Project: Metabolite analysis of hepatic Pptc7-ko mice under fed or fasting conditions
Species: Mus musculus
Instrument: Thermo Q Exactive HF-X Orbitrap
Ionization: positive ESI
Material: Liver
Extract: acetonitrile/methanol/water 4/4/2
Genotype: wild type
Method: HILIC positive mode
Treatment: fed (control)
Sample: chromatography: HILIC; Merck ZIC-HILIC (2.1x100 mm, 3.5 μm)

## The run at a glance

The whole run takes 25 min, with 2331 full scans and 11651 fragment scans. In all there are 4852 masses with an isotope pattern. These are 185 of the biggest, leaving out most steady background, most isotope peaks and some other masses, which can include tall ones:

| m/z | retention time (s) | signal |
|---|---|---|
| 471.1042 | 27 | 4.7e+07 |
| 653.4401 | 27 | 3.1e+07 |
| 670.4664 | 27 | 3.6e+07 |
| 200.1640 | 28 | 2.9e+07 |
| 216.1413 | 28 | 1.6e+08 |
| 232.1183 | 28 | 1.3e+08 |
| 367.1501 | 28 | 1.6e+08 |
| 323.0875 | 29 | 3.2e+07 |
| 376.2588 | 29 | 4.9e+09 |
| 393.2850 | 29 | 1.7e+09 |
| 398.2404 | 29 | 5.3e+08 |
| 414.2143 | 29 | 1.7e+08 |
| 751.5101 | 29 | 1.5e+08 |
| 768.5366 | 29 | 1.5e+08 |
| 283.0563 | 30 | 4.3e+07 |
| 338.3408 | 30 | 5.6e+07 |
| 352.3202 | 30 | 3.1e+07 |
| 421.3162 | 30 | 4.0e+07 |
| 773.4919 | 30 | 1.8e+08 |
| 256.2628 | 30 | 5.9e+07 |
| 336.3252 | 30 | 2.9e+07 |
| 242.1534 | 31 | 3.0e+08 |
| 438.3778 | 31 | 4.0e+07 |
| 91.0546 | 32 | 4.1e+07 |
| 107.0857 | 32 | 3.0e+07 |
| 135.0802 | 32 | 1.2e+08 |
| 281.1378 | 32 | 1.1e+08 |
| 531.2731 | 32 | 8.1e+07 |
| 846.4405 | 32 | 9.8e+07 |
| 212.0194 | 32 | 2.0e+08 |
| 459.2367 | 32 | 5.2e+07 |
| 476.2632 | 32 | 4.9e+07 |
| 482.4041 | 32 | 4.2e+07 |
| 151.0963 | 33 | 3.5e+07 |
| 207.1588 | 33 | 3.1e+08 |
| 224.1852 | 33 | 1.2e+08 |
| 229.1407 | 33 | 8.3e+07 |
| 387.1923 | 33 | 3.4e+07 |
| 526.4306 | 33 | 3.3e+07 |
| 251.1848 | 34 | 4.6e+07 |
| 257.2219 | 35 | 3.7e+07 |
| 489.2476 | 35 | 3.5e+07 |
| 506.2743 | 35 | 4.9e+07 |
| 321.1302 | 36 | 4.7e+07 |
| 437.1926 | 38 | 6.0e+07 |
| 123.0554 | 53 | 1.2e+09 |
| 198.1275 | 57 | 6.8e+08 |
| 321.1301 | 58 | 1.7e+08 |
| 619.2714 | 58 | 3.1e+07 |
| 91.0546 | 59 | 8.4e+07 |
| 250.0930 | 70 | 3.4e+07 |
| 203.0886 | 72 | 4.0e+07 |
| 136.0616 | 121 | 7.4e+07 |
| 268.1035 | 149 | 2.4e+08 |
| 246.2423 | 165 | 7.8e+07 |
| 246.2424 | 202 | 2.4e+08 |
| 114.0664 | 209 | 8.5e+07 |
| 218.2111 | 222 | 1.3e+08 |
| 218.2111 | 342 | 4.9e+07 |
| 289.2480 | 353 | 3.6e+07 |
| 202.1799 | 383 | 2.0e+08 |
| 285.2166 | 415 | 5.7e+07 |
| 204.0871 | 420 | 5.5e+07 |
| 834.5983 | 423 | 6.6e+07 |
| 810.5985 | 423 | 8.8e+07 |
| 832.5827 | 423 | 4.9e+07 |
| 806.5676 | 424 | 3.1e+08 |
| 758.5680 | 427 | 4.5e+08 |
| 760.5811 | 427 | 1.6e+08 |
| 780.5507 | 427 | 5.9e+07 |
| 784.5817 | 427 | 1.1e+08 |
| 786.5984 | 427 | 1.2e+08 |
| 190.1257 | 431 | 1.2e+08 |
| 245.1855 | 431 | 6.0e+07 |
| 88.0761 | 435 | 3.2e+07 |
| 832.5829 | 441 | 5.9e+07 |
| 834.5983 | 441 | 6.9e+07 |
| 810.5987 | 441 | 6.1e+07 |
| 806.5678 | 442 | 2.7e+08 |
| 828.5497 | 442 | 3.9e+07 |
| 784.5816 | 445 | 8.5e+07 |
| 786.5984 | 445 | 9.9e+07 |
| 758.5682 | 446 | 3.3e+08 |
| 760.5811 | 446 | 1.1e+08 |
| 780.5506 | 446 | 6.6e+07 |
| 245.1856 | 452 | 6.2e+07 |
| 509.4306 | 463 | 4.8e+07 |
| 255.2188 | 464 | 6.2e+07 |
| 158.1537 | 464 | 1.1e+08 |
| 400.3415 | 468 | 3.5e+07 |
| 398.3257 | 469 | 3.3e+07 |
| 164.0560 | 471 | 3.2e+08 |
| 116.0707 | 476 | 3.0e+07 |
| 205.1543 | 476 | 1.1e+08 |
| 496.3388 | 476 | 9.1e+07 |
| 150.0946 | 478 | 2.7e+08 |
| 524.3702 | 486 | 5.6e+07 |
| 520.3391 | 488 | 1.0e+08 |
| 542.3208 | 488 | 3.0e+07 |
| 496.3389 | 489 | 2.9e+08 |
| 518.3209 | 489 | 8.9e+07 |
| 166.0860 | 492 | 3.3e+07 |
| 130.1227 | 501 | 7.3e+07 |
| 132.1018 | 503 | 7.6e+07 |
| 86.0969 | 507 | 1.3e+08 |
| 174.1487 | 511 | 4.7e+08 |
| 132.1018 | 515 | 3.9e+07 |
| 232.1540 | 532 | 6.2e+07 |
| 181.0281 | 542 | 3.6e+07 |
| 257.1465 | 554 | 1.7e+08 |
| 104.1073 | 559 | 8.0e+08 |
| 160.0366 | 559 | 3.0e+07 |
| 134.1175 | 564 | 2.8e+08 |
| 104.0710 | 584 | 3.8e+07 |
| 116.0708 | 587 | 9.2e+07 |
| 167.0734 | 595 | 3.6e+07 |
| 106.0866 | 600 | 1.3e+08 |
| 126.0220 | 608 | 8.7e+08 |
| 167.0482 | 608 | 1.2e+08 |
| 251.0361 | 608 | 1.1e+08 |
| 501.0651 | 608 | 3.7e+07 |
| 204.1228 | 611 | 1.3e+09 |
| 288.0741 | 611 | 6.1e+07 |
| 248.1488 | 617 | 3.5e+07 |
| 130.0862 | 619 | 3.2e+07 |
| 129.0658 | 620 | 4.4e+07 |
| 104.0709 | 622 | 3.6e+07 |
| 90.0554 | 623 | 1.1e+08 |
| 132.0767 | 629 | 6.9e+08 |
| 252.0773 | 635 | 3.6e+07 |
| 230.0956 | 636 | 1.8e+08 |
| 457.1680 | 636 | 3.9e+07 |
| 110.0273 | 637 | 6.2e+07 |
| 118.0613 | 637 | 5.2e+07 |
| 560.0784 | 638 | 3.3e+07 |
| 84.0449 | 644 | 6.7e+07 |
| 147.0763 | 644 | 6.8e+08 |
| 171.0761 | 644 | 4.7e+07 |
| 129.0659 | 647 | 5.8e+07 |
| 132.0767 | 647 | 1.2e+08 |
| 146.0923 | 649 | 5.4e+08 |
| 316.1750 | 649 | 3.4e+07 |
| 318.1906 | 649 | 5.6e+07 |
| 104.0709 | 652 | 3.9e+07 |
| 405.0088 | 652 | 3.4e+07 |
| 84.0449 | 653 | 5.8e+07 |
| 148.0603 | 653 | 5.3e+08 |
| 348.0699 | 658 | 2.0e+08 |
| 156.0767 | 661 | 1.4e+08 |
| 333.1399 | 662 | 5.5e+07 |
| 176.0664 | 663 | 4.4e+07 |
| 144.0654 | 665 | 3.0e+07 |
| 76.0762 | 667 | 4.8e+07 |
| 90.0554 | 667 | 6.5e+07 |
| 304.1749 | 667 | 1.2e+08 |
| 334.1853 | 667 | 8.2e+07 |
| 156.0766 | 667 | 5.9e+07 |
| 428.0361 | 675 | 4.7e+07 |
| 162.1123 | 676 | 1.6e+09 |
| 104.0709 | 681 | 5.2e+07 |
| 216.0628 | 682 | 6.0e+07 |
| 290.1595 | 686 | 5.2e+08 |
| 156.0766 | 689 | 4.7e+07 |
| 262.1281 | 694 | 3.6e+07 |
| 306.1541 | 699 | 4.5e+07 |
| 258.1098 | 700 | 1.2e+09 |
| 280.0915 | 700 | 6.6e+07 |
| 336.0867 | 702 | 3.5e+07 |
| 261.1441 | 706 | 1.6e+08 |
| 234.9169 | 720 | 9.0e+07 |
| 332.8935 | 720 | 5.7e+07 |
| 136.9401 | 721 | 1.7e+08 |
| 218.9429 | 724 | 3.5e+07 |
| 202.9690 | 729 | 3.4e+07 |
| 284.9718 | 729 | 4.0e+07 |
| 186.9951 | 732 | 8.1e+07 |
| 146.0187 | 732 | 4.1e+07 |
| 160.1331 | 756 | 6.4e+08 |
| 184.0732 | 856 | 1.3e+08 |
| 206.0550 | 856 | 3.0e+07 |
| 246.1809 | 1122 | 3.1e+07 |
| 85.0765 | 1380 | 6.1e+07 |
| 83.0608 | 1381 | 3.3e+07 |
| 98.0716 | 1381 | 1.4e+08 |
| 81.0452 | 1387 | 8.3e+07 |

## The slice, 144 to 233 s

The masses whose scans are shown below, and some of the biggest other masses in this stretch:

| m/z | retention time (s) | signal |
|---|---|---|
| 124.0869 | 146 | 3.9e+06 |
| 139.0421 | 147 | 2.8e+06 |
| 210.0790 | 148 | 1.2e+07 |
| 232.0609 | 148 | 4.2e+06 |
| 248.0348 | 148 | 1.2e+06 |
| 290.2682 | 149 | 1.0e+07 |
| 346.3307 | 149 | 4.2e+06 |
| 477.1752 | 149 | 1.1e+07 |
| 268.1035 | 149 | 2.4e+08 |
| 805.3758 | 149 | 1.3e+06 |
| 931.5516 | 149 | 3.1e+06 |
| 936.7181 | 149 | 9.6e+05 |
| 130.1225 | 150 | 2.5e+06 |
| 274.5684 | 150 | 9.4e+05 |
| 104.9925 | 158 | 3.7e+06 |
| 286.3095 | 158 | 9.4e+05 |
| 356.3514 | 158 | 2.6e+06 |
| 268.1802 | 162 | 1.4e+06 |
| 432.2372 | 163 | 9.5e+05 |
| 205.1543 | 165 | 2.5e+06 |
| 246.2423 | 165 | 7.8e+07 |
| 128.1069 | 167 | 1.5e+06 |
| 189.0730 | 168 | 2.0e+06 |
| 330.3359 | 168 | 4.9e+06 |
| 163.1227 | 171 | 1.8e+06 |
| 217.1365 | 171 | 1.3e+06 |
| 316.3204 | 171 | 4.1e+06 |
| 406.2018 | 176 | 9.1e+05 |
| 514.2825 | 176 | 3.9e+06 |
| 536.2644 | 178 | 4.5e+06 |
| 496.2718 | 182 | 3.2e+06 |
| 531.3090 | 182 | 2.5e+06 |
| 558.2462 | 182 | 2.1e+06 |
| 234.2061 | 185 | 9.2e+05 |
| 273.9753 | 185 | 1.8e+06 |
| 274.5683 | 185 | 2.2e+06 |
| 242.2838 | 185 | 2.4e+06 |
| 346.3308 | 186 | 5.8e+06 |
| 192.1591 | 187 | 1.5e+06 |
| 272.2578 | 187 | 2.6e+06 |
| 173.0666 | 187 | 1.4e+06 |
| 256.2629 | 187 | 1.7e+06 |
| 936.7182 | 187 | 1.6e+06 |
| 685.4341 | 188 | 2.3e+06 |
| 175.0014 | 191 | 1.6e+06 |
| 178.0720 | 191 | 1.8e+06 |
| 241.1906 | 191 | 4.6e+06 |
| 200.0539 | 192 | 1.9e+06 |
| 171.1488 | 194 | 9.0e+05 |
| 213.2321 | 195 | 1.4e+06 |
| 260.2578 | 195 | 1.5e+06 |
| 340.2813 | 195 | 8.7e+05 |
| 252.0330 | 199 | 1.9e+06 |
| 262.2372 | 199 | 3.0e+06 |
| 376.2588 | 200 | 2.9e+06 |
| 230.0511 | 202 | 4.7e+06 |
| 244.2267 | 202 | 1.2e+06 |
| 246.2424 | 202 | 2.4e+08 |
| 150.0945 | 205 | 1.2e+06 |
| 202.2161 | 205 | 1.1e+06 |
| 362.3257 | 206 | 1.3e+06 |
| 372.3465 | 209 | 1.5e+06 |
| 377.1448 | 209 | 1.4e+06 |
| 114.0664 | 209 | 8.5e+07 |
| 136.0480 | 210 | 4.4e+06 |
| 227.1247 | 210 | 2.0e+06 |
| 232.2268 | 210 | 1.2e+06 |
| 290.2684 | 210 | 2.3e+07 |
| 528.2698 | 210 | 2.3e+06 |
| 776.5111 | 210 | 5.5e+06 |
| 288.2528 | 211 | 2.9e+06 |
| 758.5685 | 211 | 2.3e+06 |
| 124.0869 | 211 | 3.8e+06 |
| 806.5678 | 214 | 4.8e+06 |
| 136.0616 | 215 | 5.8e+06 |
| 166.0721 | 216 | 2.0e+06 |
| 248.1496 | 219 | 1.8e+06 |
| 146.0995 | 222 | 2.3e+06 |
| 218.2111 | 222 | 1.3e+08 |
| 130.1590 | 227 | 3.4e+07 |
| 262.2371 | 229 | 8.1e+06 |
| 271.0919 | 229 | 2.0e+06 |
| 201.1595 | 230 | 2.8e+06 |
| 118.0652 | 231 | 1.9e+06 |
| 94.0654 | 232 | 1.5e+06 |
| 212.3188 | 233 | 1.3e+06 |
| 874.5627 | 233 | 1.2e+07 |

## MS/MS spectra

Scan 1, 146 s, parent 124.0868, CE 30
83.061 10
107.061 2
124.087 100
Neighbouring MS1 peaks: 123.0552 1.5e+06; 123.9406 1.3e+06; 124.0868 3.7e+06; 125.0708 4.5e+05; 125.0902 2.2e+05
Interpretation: The ion is C6H10N3+. A better scan would help confirm this. Estimated probability 0.97.

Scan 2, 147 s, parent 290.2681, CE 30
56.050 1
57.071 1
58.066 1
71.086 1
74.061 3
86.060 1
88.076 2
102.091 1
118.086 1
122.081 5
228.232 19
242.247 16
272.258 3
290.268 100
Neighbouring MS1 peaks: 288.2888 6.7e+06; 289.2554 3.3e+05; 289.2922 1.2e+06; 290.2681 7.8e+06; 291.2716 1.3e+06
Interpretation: Fragment formulas: 272.258 C16H34NO2+, 242.247 C15H32NO+, 228.232 C14H30NO+, 122.081 C4H12NO3+. Likely formula C16H35NO3 ([M+H]+, ion C16H36NO3+). Estimated probability 0.76.
Chance of each structure for C16H35NO3 [M+H]+: N,N-bis(2-hydroxyethyl)dodecan-1-amine oxide, CCCCCCCCCCCC[N+]([O-])(CCO)CCO: 23% | 2-[decyl-[2-(2-hydroxyethoxy)ethyl]amino]ethanol, CCCCCCCCCCN(CCO)CCOCCO: 21% | 1-[bis(2-hydroxyethyl)amino]dodecan-2-ol, CCCCCCCCCCC(O)CN(CCO)CCO: 5% | not listed: 51%

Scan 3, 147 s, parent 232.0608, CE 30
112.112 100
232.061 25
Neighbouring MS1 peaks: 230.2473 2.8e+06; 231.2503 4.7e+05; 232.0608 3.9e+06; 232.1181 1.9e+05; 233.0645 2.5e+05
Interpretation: Likely formula C7H15NO4S ([M+Na]+, ion C7H15NNaO4S+). Another ion of the same compound would help confirm this. Estimated probability 0.71.

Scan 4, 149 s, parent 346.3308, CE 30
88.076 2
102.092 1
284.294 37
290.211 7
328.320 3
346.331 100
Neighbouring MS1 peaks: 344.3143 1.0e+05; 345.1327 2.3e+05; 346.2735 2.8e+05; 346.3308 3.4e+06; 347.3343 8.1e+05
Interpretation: Assigned ions: 284.294 C18H38NO+, 88.076 C4H10NO+. Tentatively 2-[2-(2-hydroxyethoxy)ethyl-tetradecylamino]ethanol, CCCCCCCCCCCCCCN(CCO)CCOCCO or a related isomer (C20H43NO3, [M+H]+). Estimated probability 0.65. Likely class: Organonitrogen compounds.

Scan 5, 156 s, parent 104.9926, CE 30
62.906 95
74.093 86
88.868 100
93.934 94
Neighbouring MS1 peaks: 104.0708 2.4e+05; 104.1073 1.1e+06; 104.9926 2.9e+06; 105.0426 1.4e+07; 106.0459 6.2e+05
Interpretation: Reads as inorganic or metal-containing ion. Estimated probability 0.65. The spectrum may be mixed.

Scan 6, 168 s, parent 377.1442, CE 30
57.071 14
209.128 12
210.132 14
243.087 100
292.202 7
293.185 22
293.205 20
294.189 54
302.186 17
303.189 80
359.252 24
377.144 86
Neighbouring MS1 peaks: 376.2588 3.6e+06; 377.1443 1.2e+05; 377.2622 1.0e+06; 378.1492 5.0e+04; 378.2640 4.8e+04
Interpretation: The ion is C17H21N4O6+. A better scan would help confirm this. The spectrum may be mixed.

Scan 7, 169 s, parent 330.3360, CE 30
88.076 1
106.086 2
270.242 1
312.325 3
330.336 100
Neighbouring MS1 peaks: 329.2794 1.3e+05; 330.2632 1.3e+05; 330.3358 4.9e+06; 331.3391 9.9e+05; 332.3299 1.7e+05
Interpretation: The ion is C20H44NO2+.

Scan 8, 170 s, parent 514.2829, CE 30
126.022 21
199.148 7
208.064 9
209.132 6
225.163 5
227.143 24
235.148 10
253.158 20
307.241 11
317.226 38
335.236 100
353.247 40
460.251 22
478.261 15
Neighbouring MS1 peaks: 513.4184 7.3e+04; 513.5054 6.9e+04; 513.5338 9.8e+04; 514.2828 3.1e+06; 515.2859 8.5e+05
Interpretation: Fragments: 317.226 C24H29+, 227.143 C16H19O+, 126.022 C2H8NO3S+. The ion is C26H44NO7S+.

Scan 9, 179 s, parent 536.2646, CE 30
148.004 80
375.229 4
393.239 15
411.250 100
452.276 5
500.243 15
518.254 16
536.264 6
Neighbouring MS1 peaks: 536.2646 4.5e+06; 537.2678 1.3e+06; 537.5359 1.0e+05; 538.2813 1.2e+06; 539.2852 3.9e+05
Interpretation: Comes out with scan 8, and the two masses fit one molecule, C26H43NO7S, as [M+H]+ there and [M+Na]+ here. Level 2: C26H43NO7S | [M+Na]+ | CC(CCC(=O)NCCS(=O)(=O)O)C1CCC2C3C(O)CC4CC(=O)CCC4(C)C3CC(O)C12C No standard was run, so an isomer is possible.

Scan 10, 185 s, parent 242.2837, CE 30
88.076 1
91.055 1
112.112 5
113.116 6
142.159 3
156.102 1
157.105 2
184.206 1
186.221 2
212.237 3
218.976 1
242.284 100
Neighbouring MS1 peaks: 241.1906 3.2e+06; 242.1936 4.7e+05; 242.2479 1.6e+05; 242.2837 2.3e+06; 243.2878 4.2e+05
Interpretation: Assigned product ions: 212.237 C14H30N+, 186.221 C12H28N+, 184.206 C12H26N+, 142.159 C9H20N+. The ion is C16H36N+.

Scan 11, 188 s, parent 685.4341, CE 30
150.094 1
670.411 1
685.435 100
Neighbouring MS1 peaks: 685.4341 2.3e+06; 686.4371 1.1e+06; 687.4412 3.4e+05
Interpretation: The ion is C42H63NaO4P+. Another ion of the same compound would help confirm this.

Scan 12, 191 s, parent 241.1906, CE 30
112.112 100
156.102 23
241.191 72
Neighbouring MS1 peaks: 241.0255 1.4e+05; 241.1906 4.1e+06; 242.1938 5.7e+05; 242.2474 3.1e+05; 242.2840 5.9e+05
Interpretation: Fragment formulas: 156.102 C8H14NO2+, 112.112 C7H14N+. Likely formula C13H24N2O2 ([M+H]+, ion C13H25N2O2+). Estimated probability 0.77.

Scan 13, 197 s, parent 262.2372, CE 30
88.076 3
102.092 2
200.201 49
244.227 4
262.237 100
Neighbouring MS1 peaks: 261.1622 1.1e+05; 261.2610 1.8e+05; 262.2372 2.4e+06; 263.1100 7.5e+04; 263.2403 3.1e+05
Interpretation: Assigned product ions: 244.227 C14H30NO2+, 200.201 C12H26NO+. Tentatively 2-[2-(2-hydroxyethoxy)ethyl-octylamino]ethanol, CCCCCCCCN(CCO)CCOCCO (C14H31NO3, [M+H]+). Estimated probability 0.70.
Chance of each structure for C14H31NO3 [M+H]+: 2-[2-(2-hydroxyethoxy)ethyl-octylamino]ethanol, CCCCCCCCN(CCO)CCOCCO: 70% | not listed: 30%

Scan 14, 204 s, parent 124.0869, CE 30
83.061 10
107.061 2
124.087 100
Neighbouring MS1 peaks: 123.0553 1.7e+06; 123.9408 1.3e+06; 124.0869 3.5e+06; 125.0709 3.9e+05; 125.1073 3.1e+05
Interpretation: The ion is C6H10N3+. A better scan would help confirm this. Estimated probability 0.98.

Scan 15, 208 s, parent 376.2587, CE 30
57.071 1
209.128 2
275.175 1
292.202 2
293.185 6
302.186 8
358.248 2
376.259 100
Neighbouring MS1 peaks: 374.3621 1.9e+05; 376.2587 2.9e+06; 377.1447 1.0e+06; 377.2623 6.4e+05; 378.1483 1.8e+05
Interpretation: Peaks explained: 358.248 C21H32N3O2+, 302.186 C17H24N3O2+, 293.185 C16H25N2O3+. [M+H]+ of C21H33N3O3, probably CC(C)(C)C(=O)Nc1cc(NC(=O)C(C)(C)C)cc(NC(=O)C(C)(C)C)c1. Estimated probability 0.76. Likely class: Benzene and substituted derivatives.
Chance of each structure for C21H33N3O3 [M+H]+: CC(C)(C)C(=O)Nc1cc(NC(=O)C(C)(C)C)cc(NC(=O)C(C)(C)C)c1: 76% | not listed: 24%

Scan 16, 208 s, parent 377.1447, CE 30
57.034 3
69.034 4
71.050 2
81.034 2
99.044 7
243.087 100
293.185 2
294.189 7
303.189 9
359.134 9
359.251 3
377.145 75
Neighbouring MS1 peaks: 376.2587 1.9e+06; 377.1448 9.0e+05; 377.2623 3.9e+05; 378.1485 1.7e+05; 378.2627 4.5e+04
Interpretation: Peaks explained: 99.044 C5H7O2+, 69.034 C4H5O+. Riboflavin, C17H20N4O6, [M+H]+, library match (level 2). SMILES Cc1cc2nc3c(=O)[nH]c(=O)nc-3n(CC(O)C(O)C(O)CO)c2cc1C Stereochemistry is not determined. Class: Organoheterocyclic compounds / Pteridines and derivatives.

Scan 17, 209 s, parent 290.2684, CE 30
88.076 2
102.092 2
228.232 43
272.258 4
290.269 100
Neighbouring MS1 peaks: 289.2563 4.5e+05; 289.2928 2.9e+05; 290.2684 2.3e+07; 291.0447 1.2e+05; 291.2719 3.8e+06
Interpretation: Fragment formulas: 272.258 C16H34NO2+, 228.232 C14H30NO+. Likely formula C16H35NO3 ([M+H]+, ion C16H36NO3+). Estimated probability 0.81.
Chance of each structure for C16H35NO3 [M+H]+: N,N-bis(2-hydroxyethyl)dodecan-1-amine oxide, CCCCCCCCCCCC[N+]([O-])(CCO)CCO: 23% | 2-[decyl-[2-(2-hydroxyethoxy)ethyl]amino]ethanol, CCCCCCCCCCN(CCO)CCOCCO: 21% | 1-[bis(2-hydroxyethyl)amino]dodecan-2-ol, CCCCCCCCCCC(O)CN(CCO)CCO: 5% | not listed: 51%

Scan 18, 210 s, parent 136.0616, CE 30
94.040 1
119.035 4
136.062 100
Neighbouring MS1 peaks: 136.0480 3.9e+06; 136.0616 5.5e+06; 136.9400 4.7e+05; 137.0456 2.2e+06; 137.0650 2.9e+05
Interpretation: Fragment formulas: 119.035 C5H3N4+, 94.040 C4H4N3+. The ion is C5H6N5+. May be an in-source fragment. Estimated probability 1.00.

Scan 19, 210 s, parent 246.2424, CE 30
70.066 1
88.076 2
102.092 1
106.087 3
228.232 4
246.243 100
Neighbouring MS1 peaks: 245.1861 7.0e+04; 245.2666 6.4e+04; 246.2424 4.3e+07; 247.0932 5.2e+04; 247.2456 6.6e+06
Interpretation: The ion is C14H32NO2+. Estimated probability 1.00.

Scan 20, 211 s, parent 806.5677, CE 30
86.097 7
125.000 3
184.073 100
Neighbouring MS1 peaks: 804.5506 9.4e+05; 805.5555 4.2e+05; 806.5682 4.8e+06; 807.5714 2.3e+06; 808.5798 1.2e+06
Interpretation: Fragment formulas: 184.073 C5H15NO4P+, 86.097 C5H12N+. phosphatidylcholine; PC 38:6; C46H80NO8P; [M+H]+. Sum composition; the individual chains are not resolved.

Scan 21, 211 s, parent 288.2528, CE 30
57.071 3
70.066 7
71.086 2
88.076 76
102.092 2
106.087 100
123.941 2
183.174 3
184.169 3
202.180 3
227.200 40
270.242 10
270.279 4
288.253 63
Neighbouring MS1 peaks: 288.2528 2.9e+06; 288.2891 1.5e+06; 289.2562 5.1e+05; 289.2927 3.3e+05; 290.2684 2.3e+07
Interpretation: Fragment formulas: 227.200 C14H27O2+, 106.087 C4H12NO2+, 88.076 C4H10NO+. Lauryl diethanolamide, C16H33NO3, [M+H]+, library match (level 2). SMILES CCCCCCCCCCCC(=O)N(CCO)CCO Branching and double-bond position are not determined by this spectrum. Class: Fatty Acyls.

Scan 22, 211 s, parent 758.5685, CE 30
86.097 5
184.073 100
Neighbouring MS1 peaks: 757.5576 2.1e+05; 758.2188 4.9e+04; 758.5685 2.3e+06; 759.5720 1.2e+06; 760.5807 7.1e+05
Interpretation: Fragments: 184.073 C5H15NO4P+, 86.097 C5H12N+. [M+H]+ of PC 34:2, C42H80NO8P. Estimated probability 0.99.

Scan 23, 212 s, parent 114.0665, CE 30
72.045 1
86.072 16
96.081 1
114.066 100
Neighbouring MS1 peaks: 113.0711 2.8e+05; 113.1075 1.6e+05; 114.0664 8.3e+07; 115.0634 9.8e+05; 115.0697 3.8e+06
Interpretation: The ion is C4H8N3O+. Estimated probability 0.92.
Chance of each structure for C4H7N3O [M+H]+: Creatinine, CN1CC(=O)NC1=N: 26% | not listed: 74%

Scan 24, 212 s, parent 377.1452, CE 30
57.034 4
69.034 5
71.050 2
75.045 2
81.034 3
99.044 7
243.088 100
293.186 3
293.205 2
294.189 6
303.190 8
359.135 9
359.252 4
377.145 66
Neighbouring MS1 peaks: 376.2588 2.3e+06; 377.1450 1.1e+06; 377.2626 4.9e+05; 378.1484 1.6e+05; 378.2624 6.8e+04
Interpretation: Assigned product ions: 359.135 C17H19N4O5+, 99.044 C5H7O2+, 69.034 C4H5O+, 57.034 C3H5O+. Riboflavin, C17H20N4O6, [M+H]+, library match (level 2). SMILES Cc1cc2nc3c(=O)[nH]c(=O)nc-3n(CC(O)C(O)C(O)CO)c2cc1C. Class: Pteridines and derivatives.

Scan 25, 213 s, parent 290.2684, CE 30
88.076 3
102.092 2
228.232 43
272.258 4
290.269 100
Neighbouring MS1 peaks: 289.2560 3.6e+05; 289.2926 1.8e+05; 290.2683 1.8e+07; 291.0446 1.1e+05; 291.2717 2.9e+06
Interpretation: Assigned ions: 272.258 C16H34NO2+, 228.232 C14H30NO+, 88.076 C4H10NO+. Likely formula C16H35NO3 ([M+H]+, ion C16H36NO3+). Estimated probability 0.81.
Chance of each structure for C16H35NO3 [M+H]+: N,N-bis(2-hydroxyethyl)dodecan-1-amine oxide, CCCCCCCCCCCC[N+]([O-])(CCO)CCO: 23% | 2-[decyl-[2-(2-hydroxyethoxy)ethyl]amino]ethanol, CCCCCCCCCCN(CCO)CCOCCO: 21% | 1-[bis(2-hydroxyethyl)amino]dodecan-2-ol, CCCCCCCCCCC(O)CN(CCO)CCO: 5% | not listed: 51%

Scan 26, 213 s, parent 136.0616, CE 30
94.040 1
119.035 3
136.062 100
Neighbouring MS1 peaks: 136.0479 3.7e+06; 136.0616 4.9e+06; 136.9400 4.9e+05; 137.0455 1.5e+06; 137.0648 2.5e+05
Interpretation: Fragments: 119.035 C5H3N4+, 94.040 C4H4N3+. The ion is C5H6N5+. May be an in-source fragment. Estimated probability 1.00.

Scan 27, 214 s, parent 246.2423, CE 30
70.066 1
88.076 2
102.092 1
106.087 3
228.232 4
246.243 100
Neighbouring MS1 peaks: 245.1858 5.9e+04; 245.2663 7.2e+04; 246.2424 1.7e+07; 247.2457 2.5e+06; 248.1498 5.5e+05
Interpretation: The ion is C14H32NO2+. Estimated probability 1.00. Likely class: Fatty Acyls.

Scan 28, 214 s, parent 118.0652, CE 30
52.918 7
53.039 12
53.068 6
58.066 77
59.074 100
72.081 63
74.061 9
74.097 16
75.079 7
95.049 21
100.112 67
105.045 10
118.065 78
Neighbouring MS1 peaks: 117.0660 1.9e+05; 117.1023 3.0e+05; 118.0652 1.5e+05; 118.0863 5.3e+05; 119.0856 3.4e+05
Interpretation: The ion is C8H8N+. The spectrum may be mixed.

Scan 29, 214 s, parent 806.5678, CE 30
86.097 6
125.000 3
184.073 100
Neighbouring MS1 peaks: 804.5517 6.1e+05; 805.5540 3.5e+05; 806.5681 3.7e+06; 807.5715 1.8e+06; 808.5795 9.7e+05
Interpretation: Lipid: PC 38:6 (C46H80NO8P, [M+H]+).

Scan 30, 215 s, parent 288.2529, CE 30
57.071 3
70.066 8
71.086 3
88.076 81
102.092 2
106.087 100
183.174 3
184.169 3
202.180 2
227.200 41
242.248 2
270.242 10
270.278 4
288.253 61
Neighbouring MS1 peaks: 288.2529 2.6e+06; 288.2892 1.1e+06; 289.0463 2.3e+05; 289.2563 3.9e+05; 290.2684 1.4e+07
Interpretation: Level 2: Lauryl diethanolamide | C16H33NO3 | [M+H]+ | C(CCCC)CCCCCCC(=O)N(CCO)CCO The spectrum does not place double bonds or branches. Class: Lipids and lipid-like molecules / Fatty Acyls.

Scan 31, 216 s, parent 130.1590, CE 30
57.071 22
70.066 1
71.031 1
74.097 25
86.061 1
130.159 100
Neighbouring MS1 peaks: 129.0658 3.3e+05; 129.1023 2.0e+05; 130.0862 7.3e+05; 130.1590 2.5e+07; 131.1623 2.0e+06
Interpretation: Fragment formulas: 74.097 C4H12N+, 57.071 C4H9+. The ion is C8H20N+. Estimated probability 1.00.

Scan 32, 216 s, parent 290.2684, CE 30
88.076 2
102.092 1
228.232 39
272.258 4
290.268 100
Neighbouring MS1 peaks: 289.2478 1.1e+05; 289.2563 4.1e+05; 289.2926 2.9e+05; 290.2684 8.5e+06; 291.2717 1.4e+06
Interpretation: Assigned product ions: 272.258 C16H34NO2+, 228.232 C14H30NO+, 88.076 C4H10NO+. Likely formula C16H35NO3 ([M+H]+, ion C16H36NO3+). Estimated probability 0.81.
Chance of each structure for C16H35NO3 [M+H]+: N,N-bis(2-hydroxyethyl)dodecan-1-amine oxide, CCCCCCCCCCCC[N+]([O-])(CCO)CCO: 23% | 2-[decyl-[2-(2-hydroxyethoxy)ethyl]amino]ethanol, CCCCCCCCCCN(CCO)CCOCCO: 21% | 1-[bis(2-hydroxyethyl)amino]dodecan-2-ol, CCCCCCCCCCC(O)CN(CCO)CCO: 5% | not listed: 51%

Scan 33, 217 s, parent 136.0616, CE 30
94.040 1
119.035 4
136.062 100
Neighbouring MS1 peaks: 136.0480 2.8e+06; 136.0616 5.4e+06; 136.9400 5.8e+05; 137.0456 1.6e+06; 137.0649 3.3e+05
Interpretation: Assigned ions: 119.035 C5H3N4+, 94.040 C4H4N3+. The ion is C5H6N5+. May be an in-source fragment. Estimated probability 1.00.

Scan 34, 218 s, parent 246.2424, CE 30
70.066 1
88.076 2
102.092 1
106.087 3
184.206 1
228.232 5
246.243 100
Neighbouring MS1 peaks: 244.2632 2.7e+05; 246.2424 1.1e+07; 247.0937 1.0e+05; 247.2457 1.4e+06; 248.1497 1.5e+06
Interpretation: Fragments: 228.232 C14H30NO+, 184.206 C12H26N+. The ion is C14H32NO2+. Estimated probability 1.00.

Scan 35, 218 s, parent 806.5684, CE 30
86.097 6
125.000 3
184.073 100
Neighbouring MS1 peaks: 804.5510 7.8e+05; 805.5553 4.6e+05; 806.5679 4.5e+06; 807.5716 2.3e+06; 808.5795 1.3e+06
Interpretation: Assigned ions: 184.073 C5H15NO4P+, 86.097 C5H12N+. Lipid: PC 38:6 (C46H80NO8P, [M+H]+).

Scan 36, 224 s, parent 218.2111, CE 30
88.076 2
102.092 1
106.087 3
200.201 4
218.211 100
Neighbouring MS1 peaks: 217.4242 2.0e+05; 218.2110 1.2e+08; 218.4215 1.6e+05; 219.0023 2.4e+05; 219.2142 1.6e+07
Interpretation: The ion is C12H28NO2+. Estimated probability 1.00.

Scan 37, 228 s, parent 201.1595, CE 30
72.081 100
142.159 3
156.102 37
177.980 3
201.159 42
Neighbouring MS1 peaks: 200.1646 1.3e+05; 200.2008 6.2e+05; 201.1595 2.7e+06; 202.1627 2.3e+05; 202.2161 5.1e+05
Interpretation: Peaks explained: 156.102 C8H14NO2+, 72.081 C4H10N+. The ion is C10H21N2O2+. Estimated probability 0.96.

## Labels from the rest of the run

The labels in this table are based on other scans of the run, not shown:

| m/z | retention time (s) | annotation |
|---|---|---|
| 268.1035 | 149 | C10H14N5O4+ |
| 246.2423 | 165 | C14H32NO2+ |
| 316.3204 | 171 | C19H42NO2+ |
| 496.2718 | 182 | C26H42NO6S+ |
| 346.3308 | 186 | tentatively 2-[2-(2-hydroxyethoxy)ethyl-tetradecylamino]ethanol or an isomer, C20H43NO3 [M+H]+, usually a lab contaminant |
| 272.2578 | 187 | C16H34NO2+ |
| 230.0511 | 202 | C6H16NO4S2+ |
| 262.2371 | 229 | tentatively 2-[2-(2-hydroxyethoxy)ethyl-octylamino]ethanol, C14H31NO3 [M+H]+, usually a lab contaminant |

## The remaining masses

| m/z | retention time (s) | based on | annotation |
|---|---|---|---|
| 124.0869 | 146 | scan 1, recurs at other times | probably C6H10N3+ (perhaps background, or a peak's tail) |
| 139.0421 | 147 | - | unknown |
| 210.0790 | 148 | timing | probably [M+H]+ of the molecule that gives 232.0609 (C7H15NO4S) |
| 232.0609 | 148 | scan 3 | probably C7H15NO4S [M+Na]+ |
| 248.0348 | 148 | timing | probably [M+K]+ of the molecule that gives 232.0609 (C7H15NO4S) |
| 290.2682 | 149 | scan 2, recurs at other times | probably C16H35NO3 [M+H]+ (perhaps background, or a peak's tail) |
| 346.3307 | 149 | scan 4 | tentatively 2-[2-(2-hydroxyethoxy)ethyl-tetradecylamino]ethanol or an isomer, C20H43NO3 [M+H]+, usually a lab contaminant |
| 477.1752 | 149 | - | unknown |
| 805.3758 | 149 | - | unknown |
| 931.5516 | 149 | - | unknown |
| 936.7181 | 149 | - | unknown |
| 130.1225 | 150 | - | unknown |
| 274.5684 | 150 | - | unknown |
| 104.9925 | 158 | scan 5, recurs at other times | probably an inorganic or metal-containing ion (perhaps background, or a peak's tail) |
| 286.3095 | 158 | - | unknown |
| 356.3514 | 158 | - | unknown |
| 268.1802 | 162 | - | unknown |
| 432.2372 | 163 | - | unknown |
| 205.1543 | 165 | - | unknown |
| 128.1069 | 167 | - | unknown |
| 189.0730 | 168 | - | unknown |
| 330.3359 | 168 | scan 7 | probably C20H44NO2+ |
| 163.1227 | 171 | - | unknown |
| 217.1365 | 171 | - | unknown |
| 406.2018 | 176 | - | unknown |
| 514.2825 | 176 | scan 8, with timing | probably [M+H]+ of the molecule that gives 536.2644 (C26H43NO7S) |
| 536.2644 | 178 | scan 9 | putatively CC(CCC(=O)NCCS(=O)(=O)O)C1CCC2C3C(O)CC4CC(=O)CCC4(C)C3CC(O)C12C, C26H43NO7S [M+Na]+ |
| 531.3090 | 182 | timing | probably [M+NH4]+ of the molecule that gives 536.2644 (C26H43NO7S) |
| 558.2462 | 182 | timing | probably [M+2Na-H]+ of the molecule that gives 536.2644 (C26H43NO7S) |
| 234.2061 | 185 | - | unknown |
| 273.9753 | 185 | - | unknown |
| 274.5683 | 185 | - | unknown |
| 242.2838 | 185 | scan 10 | probably C16H36N+ |
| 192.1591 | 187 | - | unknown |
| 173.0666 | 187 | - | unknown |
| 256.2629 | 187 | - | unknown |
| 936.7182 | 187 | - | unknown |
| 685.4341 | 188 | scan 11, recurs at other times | probably C42H63NaO4P+ (perhaps background, or a peak's tail) |
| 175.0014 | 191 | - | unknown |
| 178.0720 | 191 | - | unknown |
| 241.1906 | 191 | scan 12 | probably C13H24N2O2 [M+H]+ |
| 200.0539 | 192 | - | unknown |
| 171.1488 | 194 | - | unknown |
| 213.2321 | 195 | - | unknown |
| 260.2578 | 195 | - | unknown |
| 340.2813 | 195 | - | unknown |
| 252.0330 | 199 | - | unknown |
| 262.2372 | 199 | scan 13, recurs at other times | tentatively 2-[2-(2-hydroxyethoxy)ethyl-octylamino]ethanol, C14H31NO3 [M+H]+, usually a lab contaminant (perhaps background, or a peak's tail) |
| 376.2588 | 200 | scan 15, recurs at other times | likely CC(C)(C)C(=O)Nc1cc(NC(=O)C(C)(C)C)cc(NC(=O)C(C)(C)C)c1, C21H33N3O3 [M+H]+, usually a lab contaminant (perhaps background, or a peak's tail) |
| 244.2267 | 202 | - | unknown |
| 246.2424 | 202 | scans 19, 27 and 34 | C14H32NO2+ |
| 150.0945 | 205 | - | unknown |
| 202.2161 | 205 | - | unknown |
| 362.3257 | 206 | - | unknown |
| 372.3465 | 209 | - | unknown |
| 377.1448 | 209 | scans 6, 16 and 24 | putatively Riboflavin, C17H20N4O6 [M+H]+ |
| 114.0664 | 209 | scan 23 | C4H8N3O+, which with 136.0480 and 227.1247 fits [M+H]+ of C4H7N3O |
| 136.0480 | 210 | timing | probably [M+Na]+ of the molecule that gives 114.0664 (C4H7N3O) |
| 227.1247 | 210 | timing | probably [2M+H]+ of the molecule that gives 114.0664 (C4H7N3O) |
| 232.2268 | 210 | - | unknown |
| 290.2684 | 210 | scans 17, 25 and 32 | probably C16H35NO3 [M+H]+ |
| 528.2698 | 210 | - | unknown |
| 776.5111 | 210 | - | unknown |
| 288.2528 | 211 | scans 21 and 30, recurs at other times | putatively Lauryl diethanolamide or an isomer, C16H33NO3 [M+H]+, usually a lab contaminant (perhaps background, or a peak's tail) |
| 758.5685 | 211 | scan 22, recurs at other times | PC 34:2, C42H80NO8P [M+H]+ (perhaps background, or a peak's tail) |
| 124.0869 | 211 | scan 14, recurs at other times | probably C6H10N3+ (perhaps background, or a peak's tail) |
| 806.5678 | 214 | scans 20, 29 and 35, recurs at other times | PC 38:6, C46H80NO8P [M+H]+ (perhaps background, or a peak's tail) |
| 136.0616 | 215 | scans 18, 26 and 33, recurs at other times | C5H6N5+ (perhaps background, or a peak's tail) |
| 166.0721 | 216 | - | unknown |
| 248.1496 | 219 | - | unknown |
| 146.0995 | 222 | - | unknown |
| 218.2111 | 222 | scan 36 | C12H28NO2+ |
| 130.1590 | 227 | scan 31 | C8H20N+ |
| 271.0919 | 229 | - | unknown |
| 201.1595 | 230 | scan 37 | C10H21N2O2+ |
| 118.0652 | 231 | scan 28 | probably C8H8N+ (the spectrum may be mixed) |
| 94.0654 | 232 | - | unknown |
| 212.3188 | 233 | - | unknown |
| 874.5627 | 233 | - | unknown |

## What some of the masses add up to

- At 148 s, 3 masses probably come from one molecule, C7H15NO4S: 232.0609 [M+Na]+, 210.0790 [M+H]+ and 248.0348 [M+K]+.
- At 178 s, 4 masses probably come from one molecule, putatively CC(CCC(=O)NCCS(=O)(=O)O)C1CCC2C3C(O)CC4CC(=O)CCC4(C)C3CC(O)C12C (C26H43NO7S): 536.2644 [M+Na]+, 514.2825 [M+H]+, 531.3090 [M+NH4]+ and 558.2462 [M+2Na-H]+.
- At 209 s, 3 masses probably come from one molecule, C4H7N3O: 114.0664 [M+H]+, 136.0480 [M+Na]+ and 227.1247 [2M+H]+.